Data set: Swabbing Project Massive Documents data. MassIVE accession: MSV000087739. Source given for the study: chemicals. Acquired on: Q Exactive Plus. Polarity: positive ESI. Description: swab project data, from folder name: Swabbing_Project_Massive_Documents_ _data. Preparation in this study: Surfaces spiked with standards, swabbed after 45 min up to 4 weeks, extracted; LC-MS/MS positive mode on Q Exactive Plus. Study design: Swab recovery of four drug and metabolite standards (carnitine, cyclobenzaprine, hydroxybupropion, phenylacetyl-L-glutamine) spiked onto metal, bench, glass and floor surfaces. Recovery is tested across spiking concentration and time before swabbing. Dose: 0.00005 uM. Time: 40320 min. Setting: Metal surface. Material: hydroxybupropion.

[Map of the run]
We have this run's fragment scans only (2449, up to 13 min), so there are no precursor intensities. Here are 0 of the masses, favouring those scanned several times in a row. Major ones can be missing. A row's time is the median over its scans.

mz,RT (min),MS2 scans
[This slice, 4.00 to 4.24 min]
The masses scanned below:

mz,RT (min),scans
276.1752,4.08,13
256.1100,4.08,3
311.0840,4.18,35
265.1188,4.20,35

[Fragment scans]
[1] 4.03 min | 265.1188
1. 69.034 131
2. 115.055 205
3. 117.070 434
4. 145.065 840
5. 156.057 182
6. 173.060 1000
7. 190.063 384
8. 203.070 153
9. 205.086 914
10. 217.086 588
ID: Likely formula C13H16N2O4 ([M+H]+, ion C13H17N2O4+). Confidence 0.74.
Assigned peaks: 69.034 C4H5O+; 115.055 C9H7+; 117.070 C9H9+; 145.065 C10H9O+; 156.057 C11H8O+•; 173.060 C11H9O2+; 190.063 C11H10O3+•; 203.070 C12H11O3+; 205.086 C12H13O3+

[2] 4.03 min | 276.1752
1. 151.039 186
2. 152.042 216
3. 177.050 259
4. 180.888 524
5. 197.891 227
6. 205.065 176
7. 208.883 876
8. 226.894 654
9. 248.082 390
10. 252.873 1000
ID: Tentative composition C20H22N+. A better scan would help confirm this. Some main peaks are unassigned, so the spectrum may be mixed.

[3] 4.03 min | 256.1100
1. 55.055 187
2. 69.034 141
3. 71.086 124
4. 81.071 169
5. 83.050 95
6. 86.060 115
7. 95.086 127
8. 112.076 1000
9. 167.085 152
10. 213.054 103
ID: By mass alone: 95.086 C7H11+, 86.060 C4H8NO+, 83.050 C5H7O+, 81.071 C6H9+, 71.086 C5H11+, 69.034 C4H5O+, 55.055 C4H7+. Candidate ion formulas, none certain: C13H19ClNO2+ 0.15. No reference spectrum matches.

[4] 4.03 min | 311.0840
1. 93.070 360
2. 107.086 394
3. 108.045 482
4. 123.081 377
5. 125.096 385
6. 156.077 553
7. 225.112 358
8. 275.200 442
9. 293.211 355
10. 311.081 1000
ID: [M+H]+ of C12H14N4O4S; probably Sulfadimethoxine, COc1cc(NS(=O)(=O)c2ccc(N)cc2)nc(OC)n1 or a near isomer. A better scan would help confirm this. Confidence 0.83.
Assigned peaks: 93.070 C7H9+; 107.086 C8H11+; 108.045 C6H6NO+; 123.081 C8H11O+; 125.096 C8H13O+; 156.077 C6H10N3O2+; 225.112 C10H15N3O3+•; 311.081 C12H15N4O4S+ precursor
Chance of each structure for C12H14N4O4S [M+H]+: Sulfadimethoxine, COc1cc(NS(=O)(=O)c2ccc(N)cc2)nc(OC)n1 35%; Sulfadoxine, COc1ncnc(NS(=O)(=O)c2ccc(N)cc2)c1OC 7%; sulphamoprine, COc1cc(OC)nc(NS(=O)(=O)c2ccc(N)cc2)n1 5%; other 53%

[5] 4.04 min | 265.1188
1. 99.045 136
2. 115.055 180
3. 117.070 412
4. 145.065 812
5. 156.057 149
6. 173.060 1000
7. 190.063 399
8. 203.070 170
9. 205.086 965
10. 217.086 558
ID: Likely formula C13H16N2O4 ([M+H]+, ion C13H17N2O4+). Confidence 0.74.
Assigned peaks: 99.045 C5H7O2+; 115.055 C9H7+; 117.070 C9H9+; 145.065 C10H9O+; 156.057 C11H8O+•; 173.060 C11H9O2+; 190.063 C11H10O3+•; 203.070 C12H11O3+; 205.086 C12H13O3+

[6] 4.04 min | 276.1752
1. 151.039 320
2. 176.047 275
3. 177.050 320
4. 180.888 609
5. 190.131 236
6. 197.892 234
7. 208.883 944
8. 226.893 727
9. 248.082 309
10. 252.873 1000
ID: Tentative composition C20H22N+. A better scan would help confirm this. Some main peaks are unassigned, so the spectrum may be mixed.

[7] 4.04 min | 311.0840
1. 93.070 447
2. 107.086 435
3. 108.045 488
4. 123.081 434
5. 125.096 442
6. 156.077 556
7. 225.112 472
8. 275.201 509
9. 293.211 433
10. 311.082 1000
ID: [M+H]+ of C12H14N4O4S; probably Sulfadimethoxine, COc1cc(NS(=O)(=O)c2ccc(N)cc2)nc(OC)n1 or a near isomer. A better scan would help confirm this. Confidence 0.73.
Assigned peaks: 93.070 C7H9+; 107.086 C8H11+; 108.045 C6H6NO+; 123.081 C8H11O+; 125.096 C8H13O+; 156.077 C6H10N3O2+; 225.112 C10H15N3O3+•; 311.082 C12H15N4O4S+ precursor
Chance of each structure for C12H14N4O4S [M+H]+: Sulfadimethoxine, COc1cc(NS(=O)(=O)c2ccc(N)cc2)nc(OC)n1 31%; Sulfadoxine, COc1ncnc(NS(=O)(=O)c2ccc(N)cc2)c1OC 6%; sulphamoprine, COc1cc(OC)nc(NS(=O)(=O)c2ccc(N)cc2)n1 5%; other 58%

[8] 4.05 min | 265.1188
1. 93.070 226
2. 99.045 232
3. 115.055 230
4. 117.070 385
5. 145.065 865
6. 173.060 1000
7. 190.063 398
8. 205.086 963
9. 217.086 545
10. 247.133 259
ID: Tentative composition C13H17N2O4+. Confidence 0.60.
Assigned peaks: 93.070 C7H9+; 99.045 C5H7O2+; 115.055 C9H7+; 117.070 C9H9+; 145.065 C10H9O+; 173.060 C11H9O2+; 190.063 C11H10O3+•; 205.086 C12H13O3+

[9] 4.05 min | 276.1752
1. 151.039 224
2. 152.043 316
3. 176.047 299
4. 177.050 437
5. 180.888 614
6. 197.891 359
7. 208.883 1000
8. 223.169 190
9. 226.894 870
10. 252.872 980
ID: Tentative composition C20H22N+. A better scan would help confirm this. Some main peaks are unassigned, so the spectrum may be mixed.

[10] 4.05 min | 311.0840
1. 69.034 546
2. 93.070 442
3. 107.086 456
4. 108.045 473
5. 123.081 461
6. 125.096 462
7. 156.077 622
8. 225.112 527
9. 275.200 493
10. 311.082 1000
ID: [M+H]+ of C12H14N4O4S; probably Sulfadimethoxine, COc1cc(NS(=O)(=O)c2ccc(N)cc2)nc(OC)n1 or a near isomer. A better scan would help confirm this. Confidence 0.79.
Assigned peaks: 69.034 C4H5O+; 93.070 C7H9+; 107.086 C8H11+; 108.045 C6H6NO+; 123.081 C8H11O+; 125.096 C8H13O+; 156.077 C6H10N3O2+; 225.112 C10H15N3O3+•; 311.082 C12H15N4O4S+ precursor
Chance of each structure for C12H14N4O4S [M+H]+: Sulfadimethoxine, COc1cc(NS(=O)(=O)c2ccc(N)cc2)nc(OC)n1 35%; Sulfadoxine, COc1ncnc(NS(=O)(=O)c2ccc(N)cc2)c1OC 7%; sulphamoprine, COc1cc(OC)nc(NS(=O)(=O)c2ccc(N)cc2)n1 5%; other 53%

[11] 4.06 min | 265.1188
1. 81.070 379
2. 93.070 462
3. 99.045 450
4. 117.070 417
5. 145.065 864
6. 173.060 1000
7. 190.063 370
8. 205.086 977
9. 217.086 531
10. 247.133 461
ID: Tentative composition C13H17N2O4+. Confidence 0.60.
Assigned peaks: 81.070 C6H9+; 93.070 C7H9+; 99.045 C5H7O2+; 117.070 C9H9+; 145.065 C10H9O+; 173.060 C11H9O2+; 190.063 C11H10O3+•; 205.086 C12H13O3+

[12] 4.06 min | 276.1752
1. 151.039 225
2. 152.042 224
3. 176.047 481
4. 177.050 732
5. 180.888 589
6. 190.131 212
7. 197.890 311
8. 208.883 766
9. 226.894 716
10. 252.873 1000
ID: Tentative composition C20H22N+. A better scan would help confirm this. Some main peaks are unassigned, so the spectrum may be mixed.

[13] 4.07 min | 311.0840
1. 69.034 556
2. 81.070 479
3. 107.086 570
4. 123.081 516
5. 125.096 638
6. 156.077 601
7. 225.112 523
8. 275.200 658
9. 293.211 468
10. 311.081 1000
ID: Ion formula C12H15N4O4S+; adduct and structure open. A better scan would help confirm this. Confidence 0.91.
Assigned peaks: 69.034 C4H5O+; 81.070 C6H9+; 107.086 C8H11+; 123.081 C8H11O+; 125.096 C8H13O+; 156.077 C6H10N3O2+; 225.112 C10H15N3O3+•; 311.081 C12H15N4O4S+ precursor

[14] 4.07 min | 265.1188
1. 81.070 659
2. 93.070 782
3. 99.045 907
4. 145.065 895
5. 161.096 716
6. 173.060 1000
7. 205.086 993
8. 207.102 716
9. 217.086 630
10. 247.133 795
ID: Tentative composition C13H17N2O4+. Confidence 0.60.
Assigned peaks: 81.070 C6H9+; 93.070 C7H9+; 99.045 C5H7O2+; 145.065 C10H9O+; 161.096 C11H13O+; 173.060 C11H9O2+; 205.086 C12H13O3+; 207.102 C12H15O3+

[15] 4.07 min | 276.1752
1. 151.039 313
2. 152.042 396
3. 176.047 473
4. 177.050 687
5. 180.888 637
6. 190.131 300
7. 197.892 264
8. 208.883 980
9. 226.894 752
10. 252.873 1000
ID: Tentative composition C20H22N+. A better scan would help confirm this. Some main peaks are unassigned, so the spectrum may be mixed.

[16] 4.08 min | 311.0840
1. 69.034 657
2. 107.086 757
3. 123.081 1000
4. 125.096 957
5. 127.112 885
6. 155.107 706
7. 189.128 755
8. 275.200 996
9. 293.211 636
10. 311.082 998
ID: [M+H]+ of C12H14N4O4S; probably Sulfadimethoxine, COc1cc(NS(=O)(=O)c2ccc(N)cc2)nc(OC)n1 or a near isomer. A better scan would help confirm this. Confidence 0.75.
Assigned peaks: 69.034 C4H5O+; 107.086 C8H11+; 123.081 C8H11O+; 125.096 C8H13O+; 155.107 C9H15O2+; 189.128 C11H15N3+•; 311.082 C12H15N4O4S+ precursor
Chance of each structure for C12H14N4O4S [M+H]+: Sulfadimethoxine, COc1cc(NS(=O)(=O)c2ccc(N)cc2)nc(OC)n1 31%; Sulfadoxine, COc1ncnc(NS(=O)(=O)c2ccc(N)cc2)c1OC 6%; sulphamoprine, COc1cc(OC)nc(NS(=O)(=O)c2ccc(N)cc2)n1 5%; other 58%

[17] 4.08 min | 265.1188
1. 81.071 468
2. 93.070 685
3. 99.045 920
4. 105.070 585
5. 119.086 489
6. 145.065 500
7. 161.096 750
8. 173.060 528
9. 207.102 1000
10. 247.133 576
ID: [M+H]+ of C13H16N2O4, probably Phenylacetylglutamine, NC(=O)CCC(NC(=O)Cc1ccccc1)C(=O)O. Confidence 0.75. Class: Carboxylic acids and derivatives. A better scan would help confirm this.
Assigned peaks: 81.071 C6H9+; 93.070 C7H9+ (piece *Cc1ccccc1); 99.045 C5H7O2+; 105.070 C8H9+; 119.086 C9H11+; 145.065 C10H9O+; 161.096 C11H13O+; 173.060 C11H9O2+; 207.102 C12H15O3+
Chance of each structure for C13H16N2O4 [M+H]+: Phenylacetylglutamine, NC(=O)CCC(NC(=O)Cc1ccccc1)C(=O)O 75%; (2-phenylacetyl) (2S)-2,5-diamino-5-oxopentanoate, NC(=O)CCC(N)C(=O)OC(=O)Cc1ccccc1 4%; other 21%

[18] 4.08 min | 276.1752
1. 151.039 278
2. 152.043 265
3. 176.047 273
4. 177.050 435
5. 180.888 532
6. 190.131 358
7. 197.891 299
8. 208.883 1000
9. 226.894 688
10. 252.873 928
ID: Tentative composition C20H22N+. A better scan would help confirm this. Some main peaks are unassigned, so the spectrum may be mixed.

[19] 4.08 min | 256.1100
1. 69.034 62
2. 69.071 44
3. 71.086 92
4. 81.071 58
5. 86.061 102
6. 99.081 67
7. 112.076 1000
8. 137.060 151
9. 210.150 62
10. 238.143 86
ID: Tentative composition C13H19ClNO2+. This spectrum alone may not be enough to confirm it. Confidence 0.54.
Assigned peaks: 69.034 C4H5O+; 69.071 C5H9+; 71.086 C5H11+; 81.071 C6H9+; 86.061 C4H8NO+; 99.081 C6H11O+; 112.076 C6H10NO+; 137.060 C8H9O2+
Chance of each structure for C13H18ClNO2 [M+H]+: Radafaxine, CC1NC(C)(C)COC1(O)c1cccc(Cl)c1 17%; hydroxybupropion, CC(NC(C)(C)CO)C(=O)c1cccc(Cl)c1 3%; 2-(4-chlorophenyl)-3,5,5-trimethylmorpholin-2-ol, CC1NC(C)(C)COC1(O)c1ccc(Cl)cc1 3%; other 77%

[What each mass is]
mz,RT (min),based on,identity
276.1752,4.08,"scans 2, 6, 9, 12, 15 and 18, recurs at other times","tentatively C20H22N+ (the spectrum may be mixed) (perhaps background, or a peak's tail)"
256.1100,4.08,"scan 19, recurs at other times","tentatively C13H19ClNO2+ (perhaps background, or a peak's tail)"
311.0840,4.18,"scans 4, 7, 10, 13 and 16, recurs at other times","likely Sulfadimethoxine or an isomer, C12H14N4O4S [M+H]+, often an added standard (perhaps background, or a peak's tail)"
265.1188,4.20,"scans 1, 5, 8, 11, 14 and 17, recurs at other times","likely Phenylacetylglutamine, C13H16N2O4 [M+H]+ (perhaps background, or a peak's tail)"